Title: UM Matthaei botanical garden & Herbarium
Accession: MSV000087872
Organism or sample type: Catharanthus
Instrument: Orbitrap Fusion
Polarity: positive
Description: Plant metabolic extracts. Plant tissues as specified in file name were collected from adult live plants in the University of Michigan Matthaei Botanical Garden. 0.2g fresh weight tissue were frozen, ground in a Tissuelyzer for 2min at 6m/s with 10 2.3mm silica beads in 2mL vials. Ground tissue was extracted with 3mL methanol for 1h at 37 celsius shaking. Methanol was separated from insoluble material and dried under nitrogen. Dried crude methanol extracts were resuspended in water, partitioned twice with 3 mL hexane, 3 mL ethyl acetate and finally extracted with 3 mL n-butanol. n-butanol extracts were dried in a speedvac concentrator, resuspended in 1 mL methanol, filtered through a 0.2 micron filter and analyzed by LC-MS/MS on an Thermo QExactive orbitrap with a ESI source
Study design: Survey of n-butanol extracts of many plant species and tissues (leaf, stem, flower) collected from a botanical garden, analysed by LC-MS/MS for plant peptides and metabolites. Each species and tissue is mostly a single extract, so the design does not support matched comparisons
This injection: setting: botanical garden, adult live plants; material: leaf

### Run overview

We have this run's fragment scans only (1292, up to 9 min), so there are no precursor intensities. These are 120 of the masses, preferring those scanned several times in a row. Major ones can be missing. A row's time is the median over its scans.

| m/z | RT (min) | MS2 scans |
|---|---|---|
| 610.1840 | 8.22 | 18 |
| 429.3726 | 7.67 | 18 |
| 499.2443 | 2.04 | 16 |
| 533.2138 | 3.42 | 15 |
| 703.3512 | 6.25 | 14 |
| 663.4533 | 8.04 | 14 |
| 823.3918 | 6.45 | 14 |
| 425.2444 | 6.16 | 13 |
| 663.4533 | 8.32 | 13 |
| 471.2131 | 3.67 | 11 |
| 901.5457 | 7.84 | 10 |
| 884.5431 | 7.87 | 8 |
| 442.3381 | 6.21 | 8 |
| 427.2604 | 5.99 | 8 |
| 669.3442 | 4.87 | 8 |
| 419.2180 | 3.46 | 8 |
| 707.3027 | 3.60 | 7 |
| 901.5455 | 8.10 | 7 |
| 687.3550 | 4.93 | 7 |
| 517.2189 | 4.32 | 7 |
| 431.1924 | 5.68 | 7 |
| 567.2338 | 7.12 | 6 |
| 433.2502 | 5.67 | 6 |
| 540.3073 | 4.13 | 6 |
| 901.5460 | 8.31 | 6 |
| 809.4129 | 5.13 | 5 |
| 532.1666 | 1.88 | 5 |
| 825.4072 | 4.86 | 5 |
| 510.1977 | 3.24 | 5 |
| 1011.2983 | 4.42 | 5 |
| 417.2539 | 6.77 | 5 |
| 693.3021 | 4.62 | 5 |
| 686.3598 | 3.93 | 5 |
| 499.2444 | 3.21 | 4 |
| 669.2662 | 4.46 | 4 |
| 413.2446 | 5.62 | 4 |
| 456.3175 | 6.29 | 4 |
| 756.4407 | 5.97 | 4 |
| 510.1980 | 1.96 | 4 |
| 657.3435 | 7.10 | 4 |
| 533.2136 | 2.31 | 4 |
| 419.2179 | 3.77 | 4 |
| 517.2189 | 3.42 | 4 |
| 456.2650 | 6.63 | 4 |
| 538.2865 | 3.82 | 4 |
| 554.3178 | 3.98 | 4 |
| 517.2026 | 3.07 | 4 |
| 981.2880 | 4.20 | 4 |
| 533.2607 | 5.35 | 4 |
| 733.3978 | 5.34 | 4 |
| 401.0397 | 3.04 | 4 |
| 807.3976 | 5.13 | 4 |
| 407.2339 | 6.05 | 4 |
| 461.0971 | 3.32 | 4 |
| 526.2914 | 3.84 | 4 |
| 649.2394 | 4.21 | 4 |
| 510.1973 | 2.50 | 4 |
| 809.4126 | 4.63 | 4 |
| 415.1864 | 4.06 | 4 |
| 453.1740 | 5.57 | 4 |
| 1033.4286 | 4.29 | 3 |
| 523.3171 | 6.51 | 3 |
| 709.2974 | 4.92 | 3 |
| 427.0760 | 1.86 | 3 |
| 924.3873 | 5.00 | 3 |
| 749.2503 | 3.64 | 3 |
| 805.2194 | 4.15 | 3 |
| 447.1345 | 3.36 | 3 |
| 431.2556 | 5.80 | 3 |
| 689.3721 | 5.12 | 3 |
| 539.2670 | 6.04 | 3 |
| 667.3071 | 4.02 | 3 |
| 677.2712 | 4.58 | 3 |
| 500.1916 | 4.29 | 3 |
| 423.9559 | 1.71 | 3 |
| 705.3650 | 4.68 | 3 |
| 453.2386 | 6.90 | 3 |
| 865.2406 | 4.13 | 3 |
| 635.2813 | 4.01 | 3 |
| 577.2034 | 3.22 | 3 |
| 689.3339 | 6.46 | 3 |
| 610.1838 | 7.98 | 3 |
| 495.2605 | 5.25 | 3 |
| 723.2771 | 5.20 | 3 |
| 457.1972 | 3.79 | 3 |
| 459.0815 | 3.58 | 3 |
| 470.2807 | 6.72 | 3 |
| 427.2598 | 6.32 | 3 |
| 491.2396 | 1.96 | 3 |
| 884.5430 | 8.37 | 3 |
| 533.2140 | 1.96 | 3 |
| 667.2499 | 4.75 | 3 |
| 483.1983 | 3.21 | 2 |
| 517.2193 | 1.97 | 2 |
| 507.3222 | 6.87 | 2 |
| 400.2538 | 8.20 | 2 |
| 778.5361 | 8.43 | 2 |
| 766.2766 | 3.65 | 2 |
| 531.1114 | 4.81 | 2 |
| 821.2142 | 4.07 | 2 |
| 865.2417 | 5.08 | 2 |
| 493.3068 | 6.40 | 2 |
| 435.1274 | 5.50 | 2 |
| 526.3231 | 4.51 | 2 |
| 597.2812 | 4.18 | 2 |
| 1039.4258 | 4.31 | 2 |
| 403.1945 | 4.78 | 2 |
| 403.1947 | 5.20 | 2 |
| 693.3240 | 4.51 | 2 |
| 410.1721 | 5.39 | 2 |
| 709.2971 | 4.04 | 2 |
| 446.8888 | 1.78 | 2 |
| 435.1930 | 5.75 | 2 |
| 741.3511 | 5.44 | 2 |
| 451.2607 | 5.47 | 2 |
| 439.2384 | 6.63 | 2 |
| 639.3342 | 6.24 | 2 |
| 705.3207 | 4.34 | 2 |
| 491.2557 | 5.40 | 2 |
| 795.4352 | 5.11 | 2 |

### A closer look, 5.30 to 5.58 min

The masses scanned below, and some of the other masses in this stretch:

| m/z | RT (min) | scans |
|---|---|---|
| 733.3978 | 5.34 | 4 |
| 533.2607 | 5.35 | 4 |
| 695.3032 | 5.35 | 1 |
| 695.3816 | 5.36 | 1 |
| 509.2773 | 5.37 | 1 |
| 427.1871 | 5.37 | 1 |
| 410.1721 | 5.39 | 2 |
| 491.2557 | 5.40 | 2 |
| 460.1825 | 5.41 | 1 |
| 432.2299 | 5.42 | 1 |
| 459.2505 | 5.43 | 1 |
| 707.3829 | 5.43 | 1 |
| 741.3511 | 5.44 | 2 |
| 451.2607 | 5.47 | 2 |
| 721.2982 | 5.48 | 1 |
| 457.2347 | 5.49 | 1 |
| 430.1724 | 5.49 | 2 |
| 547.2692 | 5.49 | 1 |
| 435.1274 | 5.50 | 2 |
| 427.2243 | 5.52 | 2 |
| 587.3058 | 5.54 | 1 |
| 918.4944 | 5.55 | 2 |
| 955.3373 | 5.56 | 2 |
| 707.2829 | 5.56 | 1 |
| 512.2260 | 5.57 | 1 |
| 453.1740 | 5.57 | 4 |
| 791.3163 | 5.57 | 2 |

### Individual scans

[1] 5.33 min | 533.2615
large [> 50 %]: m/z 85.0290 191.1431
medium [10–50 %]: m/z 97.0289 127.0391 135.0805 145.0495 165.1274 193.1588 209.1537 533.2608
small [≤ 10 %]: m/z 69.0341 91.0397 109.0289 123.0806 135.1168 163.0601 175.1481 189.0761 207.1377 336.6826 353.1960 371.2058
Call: Composition C25H41O12+; not identified further. (p = 0.98).
Peak formulas, by exact mass: 69.0341 C4H5O+; 85.0290 C4H5O2+; 91.0397 C3H7O3+; 97.0289 C5H5O2+; 109.0289 C6H5O2+; 127.0391 C6H7O3+; 135.0805 C9H11O+; 135.1168 C10H15+; 145.0495 C6H9O4+; 163.0601 C6H11O5+; 165.1274 C11H17O+; 175.1481 C13H19+; 189.0761 C8H13O5+; 191.1431 C13H19O+; 193.1588 C13H21O+; 207.1377 C13H19O2+; 209.1537 C13H21O2+; 353.1960 C19H29O6+ loss of C6H12O6; 371.2058 C19H31O7+ loss of C6H10O5; 533.2608 C25H41O12+ (precursor)

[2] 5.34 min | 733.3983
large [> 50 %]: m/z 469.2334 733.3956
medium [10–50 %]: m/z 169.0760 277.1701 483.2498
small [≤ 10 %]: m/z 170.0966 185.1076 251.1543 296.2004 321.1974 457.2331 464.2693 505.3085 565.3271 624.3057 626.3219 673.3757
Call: C44H53N4O6+; most likely C44H52N4O6 as [M+H]+. No structure assigned. (p = 0.93).
Peak formulas, by exact mass: 169.0760 C11H9N2+; 170.0966 C12H12N+; 185.1076 C12H13N2+; 251.1543 C17H19N2+; 277.1701 C19H21N2+; 296.2004 C20H26NO+; 464.2693 C31H34N3O+; 469.2334 C26H33N2O6+; 483.2498 C27H35N2O6+; 565.3271 C33H45N2O6+ loss of C11H8N2; 626.3219 C37H44N3O6+ loss of C7H9N; 673.3757 C42H49N4O4+ loss of C2H4O2; 733.3956 C44H53N4O6+ (precursor)

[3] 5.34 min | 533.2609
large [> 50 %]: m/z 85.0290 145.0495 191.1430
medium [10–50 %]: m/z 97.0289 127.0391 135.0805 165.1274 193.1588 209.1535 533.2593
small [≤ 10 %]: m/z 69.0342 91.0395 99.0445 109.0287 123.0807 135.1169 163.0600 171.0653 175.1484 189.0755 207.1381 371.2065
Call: Composition C25H41O12+; not identified further. (p = 0.98).
Peak formulas, by exact mass: 69.0342 C4H5O+; 85.0290 C4H5O2+; 91.0395 C3H7O3+; 97.0289 C5H5O2+; 109.0287 C6H5O2+; 123.0807 C8H11O+; 127.0391 C6H7O3+; 135.0805 C9H11O+; 145.0495 C6H9O4+; 163.0600 C6H11O5+; 165.1274 C11H17O+; 175.1484 C13H19+; 191.1430 C13H19O+; 193.1588 C13H21O+; 209.1535 C13H21O2+; 371.2065 C19H31O7+ loss of C6H10O5; 533.2593 C25H41O12+ (precursor)

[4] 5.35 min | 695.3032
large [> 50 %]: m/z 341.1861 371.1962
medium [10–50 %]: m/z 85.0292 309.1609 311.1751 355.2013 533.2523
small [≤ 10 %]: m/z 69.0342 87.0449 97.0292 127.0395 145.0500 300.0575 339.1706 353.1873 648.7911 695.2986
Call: Ion formula probably C33H52KO13+. Another ion of the same compound would help confirm this.

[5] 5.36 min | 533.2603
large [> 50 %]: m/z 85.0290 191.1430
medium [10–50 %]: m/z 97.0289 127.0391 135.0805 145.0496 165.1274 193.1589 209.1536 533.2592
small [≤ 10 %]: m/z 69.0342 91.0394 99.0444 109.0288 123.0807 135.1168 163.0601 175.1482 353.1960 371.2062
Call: Composition C25H41O12+; not identified further. (p = 0.98).
Peak formulas, by exact mass: 69.0342 C4H5O+; 85.0290 C4H5O2+; 97.0289 C5H5O2+; 109.0288 C6H5O2+; 127.0391 C6H7O3+; 135.0805 C9H11O+; 145.0496 C6H9O4+; 163.0601 C6H11O5+; 165.1274 C11H17O+; 175.1482 C13H19+; 191.1430 C13H19O+; 193.1589 C13H21O+; 209.1536 C13H21O2+; 371.2062 C19H31O7+ loss of C6H10O5; 533.2592 C25H41O12+ (precursor)

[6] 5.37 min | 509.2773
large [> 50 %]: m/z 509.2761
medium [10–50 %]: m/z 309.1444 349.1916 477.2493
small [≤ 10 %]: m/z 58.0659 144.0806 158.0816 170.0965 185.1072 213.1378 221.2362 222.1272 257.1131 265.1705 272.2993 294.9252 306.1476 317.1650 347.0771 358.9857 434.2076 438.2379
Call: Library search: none. No confident formula. Low-mass fragments fit 170.0965 C12H12N+, 144.0806 C10H10N+.

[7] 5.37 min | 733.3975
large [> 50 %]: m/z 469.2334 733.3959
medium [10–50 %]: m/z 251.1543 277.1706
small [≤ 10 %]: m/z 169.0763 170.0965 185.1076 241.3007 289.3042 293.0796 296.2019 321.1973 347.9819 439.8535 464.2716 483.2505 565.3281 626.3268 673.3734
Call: C44H53N4O6+; most likely C44H52N4O6 as [M+H]+. No structure assigned. (p = 0.94).
Peak formulas, by exact mass: 169.0763 C11H9N2+; 170.0965 C12H12N+; 185.1076 C12H13N2+; 251.1543 C17H19N2+; 277.1706 C19H21N2+; 296.2019 C20H26NO+; 321.1973 C21H25N2O+; 469.2334 C26H33N2O6+; 483.2505 C27H35N2O6+; 565.3281 C33H45N2O6+ loss of C11H8N2; 626.3268 C42H44NO4+ loss of C2H9N3O2; 673.3734 C42H49N4O4+ loss of C2H4O2; 733.3959 C44H53N4O6+ (precursor)

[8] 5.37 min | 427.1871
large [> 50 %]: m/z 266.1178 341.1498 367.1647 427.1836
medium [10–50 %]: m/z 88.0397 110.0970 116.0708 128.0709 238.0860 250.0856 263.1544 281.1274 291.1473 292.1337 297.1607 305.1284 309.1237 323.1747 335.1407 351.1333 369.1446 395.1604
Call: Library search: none. Tentative formulas, best first: C23H27N2O6+ 0.31. Losses from the precursor: CH4O to 395.1604. Low-mass fragments fit 128.0709 C6H10NO2+, 116.0708 C5H10NO2+, 110.0970 C7H12N+, 88.0397 C3H6NO2+.

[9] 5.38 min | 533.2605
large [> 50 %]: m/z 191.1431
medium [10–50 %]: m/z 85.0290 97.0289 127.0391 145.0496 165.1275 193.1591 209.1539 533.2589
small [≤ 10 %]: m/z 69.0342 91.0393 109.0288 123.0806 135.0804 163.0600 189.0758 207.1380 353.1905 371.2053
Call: Composition C25H41O12+; not identified further. (p = 0.98).
Peak formulas, by exact mass: 69.0342 C4H5O+; 85.0290 C4H5O2+; 97.0289 C5H5O2+; 127.0391 C6H7O3+; 135.0804 C9H11O+; 145.0496 C6H9O4+; 165.1275 C11H17O+; 191.1431 C13H19O+; 193.1591 C13H21O+; 209.1539 C13H21O2+; 371.2053 C19H31O7+ loss of C6H10O5; 533.2589 C25H41O12+ (precursor)

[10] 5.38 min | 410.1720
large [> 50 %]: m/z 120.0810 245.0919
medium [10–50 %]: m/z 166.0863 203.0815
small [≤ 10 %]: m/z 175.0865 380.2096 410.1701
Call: C22H24N3O5+; most likely C22H23N3O5 as [M+H]+. No structure assigned. (p = 0.81).
Peak formulas, by exact mass: 120.0810 C8H10N+; 166.0863 C9H12NO2+; 175.0865 C10H11N2O+; 203.0815 C11H11N2O2+; 245.0919 C13H13N2O3+ loss of C9H11NO2; 410.1701 C22H24N3O5+ (precursor)
Chance of each structure for C22H23N3O5 [M+H]+: O=C(CC1NC(=O)C(Cc2ccccc2)NC1=O)NC(Cc1ccccc1)C(=O)O (in silico) (17%); something else (83%)

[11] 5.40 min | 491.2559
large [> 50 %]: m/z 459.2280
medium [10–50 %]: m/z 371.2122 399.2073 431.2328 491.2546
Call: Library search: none. Tentative formulas, best first: C27H40O6P+ 0.56. Top candidate: [M+H]+ of C27H39O6P. If C27H40O6P+: fragments: 459.2280 C26H36O5P+, 431.2328 C25H36O4P+, 399.2073 C24H32O3P+.

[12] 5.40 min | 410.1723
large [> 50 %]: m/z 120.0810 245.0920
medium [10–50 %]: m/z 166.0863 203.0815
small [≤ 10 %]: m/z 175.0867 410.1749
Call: C22H24N3O5+; most likely C22H23N3O5 as [M+H]+. No structure assigned. (p = 0.81).
Peak formulas, by exact mass: 120.0810 C8H10N+; 166.0863 C9H12NO2+; 175.0867 C10H11N2O+; 203.0815 C11H11N2O2+; 245.0920 C13H13N2O3+ loss of C9H11NO2; 410.1749 C22H24N3O5+ (precursor)
Chance of each structure for C22H23N3O5 [M+H]+: O=C(CC1NC(=O)C(Cc2ccccc2)NC1=O)NC(Cc1ccccc1)C(=O)O (in silico) (17%); something else (83%)

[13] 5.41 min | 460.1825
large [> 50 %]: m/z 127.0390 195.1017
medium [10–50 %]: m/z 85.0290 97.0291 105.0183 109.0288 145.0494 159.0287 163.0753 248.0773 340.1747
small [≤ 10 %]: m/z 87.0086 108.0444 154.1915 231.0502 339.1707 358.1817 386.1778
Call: Composition C20H30NO11+; not identified further. (p = 1.00).
Peak formulas, by exact mass: 85.0290 C4H5O2+; 87.0086 C3H3O3+; 97.0291 C5H5O2+; 105.0183 C3H5O4+; 109.0288 C6H5O2+; 127.0390 C6H7O3+; 145.0494 C6H9O4+; 159.0287 C6H7O5+; 163.0753 C10H11O2+; 195.1017 C11H15O3+; 231.0502 C9H11O7+; 248.0773 C9H14NO7+; 340.1747 C17H26NO6+ loss of C3H4O5

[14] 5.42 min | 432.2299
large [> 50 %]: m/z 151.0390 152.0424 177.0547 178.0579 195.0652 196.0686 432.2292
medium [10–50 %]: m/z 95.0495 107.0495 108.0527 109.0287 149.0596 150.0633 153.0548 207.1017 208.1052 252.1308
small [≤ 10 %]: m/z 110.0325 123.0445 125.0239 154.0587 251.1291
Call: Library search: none. No confident formula. Low-mass fragments fit 153.0548 C8H9O3+, 125.0239 C6H5O3+, 123.0445 C7H7O2+, 109.0287 C6H5O2+, 107.0495 C7H7O+, 95.0495 C6H7O+.

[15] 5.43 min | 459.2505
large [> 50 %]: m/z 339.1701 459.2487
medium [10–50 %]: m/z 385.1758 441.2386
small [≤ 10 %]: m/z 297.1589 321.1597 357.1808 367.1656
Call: C25H35N2O6+; most likely C25H34N2O6 as [M+H]+. No structure assigned. This scan alone may not settle the call. (p = 0.83).
Peak formulas, by exact mass: 339.1701 C20H23N2O3+ loss of C5H12O3; 357.1808 C20H25N2O4+ loss of C5H10O2; 385.1758 C21H25N2O5+ loss of C4H10O; 441.2386 C25H33N2O5+ loss of H2O; 459.2487 C25H35N2O6+ (precursor)

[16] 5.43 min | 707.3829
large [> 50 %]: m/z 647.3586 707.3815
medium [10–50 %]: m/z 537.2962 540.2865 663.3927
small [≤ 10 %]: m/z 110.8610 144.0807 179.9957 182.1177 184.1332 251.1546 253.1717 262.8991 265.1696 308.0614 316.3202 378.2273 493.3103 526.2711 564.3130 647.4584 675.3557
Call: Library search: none. No confident formula. Losses from the precursor: CO2 to 663.3927. Low-mass fragments fit 144.0807 C10H10N+.

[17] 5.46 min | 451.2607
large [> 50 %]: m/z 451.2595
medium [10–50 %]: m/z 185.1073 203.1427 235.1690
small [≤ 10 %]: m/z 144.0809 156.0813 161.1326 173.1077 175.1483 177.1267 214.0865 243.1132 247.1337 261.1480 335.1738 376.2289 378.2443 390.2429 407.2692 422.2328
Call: Ion formula probably C27H35N2O4+. This scan alone may not settle the call. (p = 0.56).
Peak formulas, by exact mass: 156.0813 C11H10N+; 161.1326 C12H17+; 173.1077 C11H13N2+; 175.1483 C13H19+; 177.1267 C12H17O+; 185.1073 C12H13N2+; 203.1427 C14H19O+; 214.0865 C13H12NO2+; 235.1690 C15H23O2+; 243.1132 C14H15N2O2+; 378.2443 C25H32NO2+ loss of C2H3NO2; 390.2429 C26H32NO2+ loss of CH3NO2; 407.2692 C26H35N2O2+ loss of CO2; 451.2595 C27H35N2O4+ (precursor)

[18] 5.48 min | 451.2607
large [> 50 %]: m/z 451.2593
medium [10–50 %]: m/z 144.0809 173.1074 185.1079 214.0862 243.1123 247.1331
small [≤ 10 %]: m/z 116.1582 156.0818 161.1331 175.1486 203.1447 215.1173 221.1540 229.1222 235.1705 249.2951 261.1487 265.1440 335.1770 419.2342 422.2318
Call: Ion formula probably C27H35N2O4+. This scan alone may not settle the call. (p = 0.53).
Peak formulas, by exact mass: 144.0809 C10H10N+; 156.0818 C11H10N+; 161.1331 C12H17+; 173.1074 C11H13N2+; 175.1486 C13H19+; 185.1079 C12H13N2+; 214.0862 C13H12NO2+; 215.1173 C13H15N2O+; 221.1540 C14H21O2+; 229.1222 C15H17O2+; 235.1705 C15H23O2+; 243.1123 C14H15N2O2+; 247.1331 C15H19O3+; 261.1487 C16H21O3+ loss of C11H14N2O; 265.1440 C15H21O4+ loss of C12H14N2; 335.1770 C21H23N2O2+ loss of C6H12O2; 419.2342 C26H31N2O3+ loss of CH4O; 422.2318 C26H32NO4+ loss of CH3N; 451.2593 C27H35N2O4+ (precursor)

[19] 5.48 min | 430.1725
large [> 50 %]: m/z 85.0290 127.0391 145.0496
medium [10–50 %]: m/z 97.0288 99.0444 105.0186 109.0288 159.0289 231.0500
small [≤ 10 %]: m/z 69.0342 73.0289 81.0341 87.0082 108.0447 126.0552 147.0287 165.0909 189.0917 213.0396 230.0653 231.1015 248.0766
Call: [M+NH4]+ of C19H24O10; a weak lead is C=CCc1ccc(OC2OC(COC(=O)CC(=O)O)C(O)C(O)C2O)c(OC)c1 or something close to it. (p = 0.50).
Peak formulas, by exact mass: 69.0342 C4H5O+; 73.0289 C3H5O2+; 81.0341 C5H5O+; 85.0290 C4H5O2+; 87.0082 C3H3O3+; 97.0288 C5H5O2+; 99.0444 C5H7O2+; 105.0186 C3H5O4+; 109.0288 C6H5O2+; 127.0391 C6H7O3+; 145.0496 C6H9O4+; 147.0287 C5H7O5+; 159.0289 C6H7O5+; 189.0917 C12H13O2+; 213.0396 C9H9O6+; 230.0653 C9H12NO6+; 231.0500 C9H11O7+ loss of C10H17NO3; 248.0766 C9H14NO7+ loss of C10H14O3
Chance of each structure for C19H24O10 [M+NH4]+: C=CCc1ccc(OC2OC(COC(=O)CC(=O)O)C(O)C(O)C2O)c(OC)c1 (26%); something else (74%)

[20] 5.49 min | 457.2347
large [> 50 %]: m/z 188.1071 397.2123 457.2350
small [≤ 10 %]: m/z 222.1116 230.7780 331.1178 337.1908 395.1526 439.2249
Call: [M+H]+ of C25H32N2O6, probably Vindoline, CCC12C=CCN3CCC4(c5ccc(OC)cc5N(C)C4C(O)(C(=O)OC)C1OC(C)=O)C32. (p = 0.80). Class: Plumeran-type alkaloids.
Peak formulas, by exact mass: 188.1071 C12H14NO+; 331.1178 C18H19O6+ loss of C7H14N2; 397.2123 C23H29N2O4+ loss of C2H4O2; 439.2249 C25H31N2O5+ loss of H2O; 457.2350 C25H33N2O6+ (precursor)
Chance of each structure for C25H32N2O6 [M+H]+: Vindoline, CCC12C=CCN3CCC4(c5ccc(OC)cc5N(C)C4C(O)(C(=O)OC)C1OC(C)=O)C32 (80%); CCC12C=CCN3CCC4(c5cc(C)c(OC)cc5NC4C(O)(C(=O)OC)C1OC(C)=O)C32 (7%); something else (13%)

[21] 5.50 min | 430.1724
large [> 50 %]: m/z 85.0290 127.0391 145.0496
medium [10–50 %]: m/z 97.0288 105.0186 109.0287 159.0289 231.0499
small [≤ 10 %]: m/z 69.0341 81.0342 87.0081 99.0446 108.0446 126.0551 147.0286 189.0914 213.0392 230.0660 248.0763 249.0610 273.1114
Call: [M+NH4]+ of C19H24O10; a weak lead is C=CCc1ccc(OC2OC(COC(=O)CC(=O)O)C(O)C(O)C2O)c(OC)c1 or something close to it. (p = 0.50).
Peak formulas, by exact mass: 69.0341 C4H5O+; 81.0342 C5H5O+; 85.0290 C4H5O2+; 87.0081 C3H3O3+; 97.0288 C5H5O2+; 99.0446 C5H7O2+; 105.0186 C3H5O4+; 109.0287 C6H5O2+; 127.0391 C6H7O3+; 145.0496 C6H9O4+; 147.0286 C5H7O5+; 159.0289 C6H7O5+; 189.0914 C12H13O2+; 213.0392 C9H9O6+; 231.0499 C9H11O7+ loss of C10H17NO3; 248.0763 C9H14NO7+ loss of C10H14O3
Chance of each structure for C19H24O10 [M+NH4]+: C=CCc1ccc(OC2OC(COC(=O)CC(=O)O)C(O)C(O)C2O)c(OC)c1 (26%); something else (74%)

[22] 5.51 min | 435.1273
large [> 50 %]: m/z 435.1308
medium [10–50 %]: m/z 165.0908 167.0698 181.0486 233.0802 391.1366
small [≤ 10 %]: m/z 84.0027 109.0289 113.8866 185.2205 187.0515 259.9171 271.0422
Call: Appears at about the same time as scan 19, and the two masses fit one molecule, C19H24O10, as [M+NH4]+ there and [M+Na]+ here. That would make the ion C19H24NaO10+.
Peak formulas, by exact mass: 109.0289 C6H5O2+; 165.0908 C10H13O2+; 167.0698 C9H11O3+; 233.0802 C13H13O4+; 271.0422 C9H12NaO8+ loss of C10H12O2; 391.1366 C18H24NaO8+ loss of CO2; 435.1308 C19H24NaO10+ (precursor)
Chance of each structure for C19H24O10 [M+Na]+: C=CCc1ccc(OC2OC(COC(=O)CC(=O)O)C(O)C(O)C2O)c(OC)c1 (40%); something else (60%)

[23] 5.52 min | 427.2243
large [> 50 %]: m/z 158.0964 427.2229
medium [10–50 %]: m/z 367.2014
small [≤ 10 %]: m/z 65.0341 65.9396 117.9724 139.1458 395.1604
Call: Tentatively Vindorosine, CCC12C=CCN3CCC4(c5ccccc5N(C)C4C(O)(C(=O)OC)C1OC(C)=O)C32 (C24H30N2O5, [M+H]+). (p = 0.57).
Peak formulas, by exact mass: 158.0964 C11H12N+; 367.2014 C22H27N2O3+ loss of C2H4O2; 427.2229 C24H31N2O5+ (precursor)
Chance of each structure for C24H30N2O5 [M+H]+: Vindorosine, CCC12C=CCN3CCC4(c5ccccc5N(C)C4C(O)(C(=O)OC)C1OC(C)=O)C32 (57%); something else (43%)

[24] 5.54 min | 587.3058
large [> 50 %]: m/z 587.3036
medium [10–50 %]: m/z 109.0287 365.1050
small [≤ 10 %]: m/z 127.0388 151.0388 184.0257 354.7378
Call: C27H48NaO12+; most likely C27H48O12 as [M+Na]+. No structure assigned. This scan alone may not settle the call. (p = 0.85).
Peak formulas, by exact mass: 109.0287 C6H5O2+; 127.0388 C6H7O3+; 151.0388 C8H7O3+; 365.1050 C12H22NaO11+; 587.3036 C27H48NaO12+ (precursor)

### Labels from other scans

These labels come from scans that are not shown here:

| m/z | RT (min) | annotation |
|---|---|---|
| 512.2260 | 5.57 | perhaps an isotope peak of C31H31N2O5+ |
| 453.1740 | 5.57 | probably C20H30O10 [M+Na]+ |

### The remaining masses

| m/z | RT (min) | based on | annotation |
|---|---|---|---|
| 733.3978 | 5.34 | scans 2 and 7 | probably C44H52N4O6 [M+H]+ |
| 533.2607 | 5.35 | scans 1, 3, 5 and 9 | C25H41O12+ |
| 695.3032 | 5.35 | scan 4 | tentatively C33H52KO13+ |
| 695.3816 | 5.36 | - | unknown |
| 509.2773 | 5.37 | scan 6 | unknown |
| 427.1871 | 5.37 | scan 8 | unknown |
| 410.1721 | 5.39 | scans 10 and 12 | probably C22H23N3O5 [M+H]+ |
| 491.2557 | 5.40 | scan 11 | unknown |
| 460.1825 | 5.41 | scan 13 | C20H30NO11+ |
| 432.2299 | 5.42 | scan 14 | unknown |
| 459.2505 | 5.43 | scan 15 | probably C25H34N2O6 [M+H]+ |
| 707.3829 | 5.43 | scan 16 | unknown |
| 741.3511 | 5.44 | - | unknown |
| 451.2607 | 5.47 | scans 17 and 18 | tentatively C27H35N2O4+ |
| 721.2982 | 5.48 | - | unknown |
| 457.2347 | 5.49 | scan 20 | likely Vindoline, C25H32N2O6 [M+H]+ |
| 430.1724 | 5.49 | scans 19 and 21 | tentatively C=CCc1ccc(OC2OC(COC(=O)CC(=O)O)C(O)C(O)C2O)c(OC)c1 or an isomer, C19H24O10 [M+NH4]+ |
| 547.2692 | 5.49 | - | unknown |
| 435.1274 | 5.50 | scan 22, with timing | probably [M+Na]+ of the molecule that gives 430.1724 (C19H24O10) |
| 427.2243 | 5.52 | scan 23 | tentatively Vindorosine, C24H30N2O5 [M+H]+ |
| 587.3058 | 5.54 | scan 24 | probably C27H48O12 [M+Na]+ |
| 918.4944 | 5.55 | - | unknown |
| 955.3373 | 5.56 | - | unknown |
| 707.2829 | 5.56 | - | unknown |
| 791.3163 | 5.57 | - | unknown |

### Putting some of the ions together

- At 5.49 min, 2 masses probably come from one molecule, tentatively C=CCc1ccc(OC2OC(COC(=O)CC(=O)O)C(O)C(O)C2O)c(OC)c1 or an isomer (C19H24O10): 430.1724 [M+NH4]+ and 435.1274 [M+Na]+.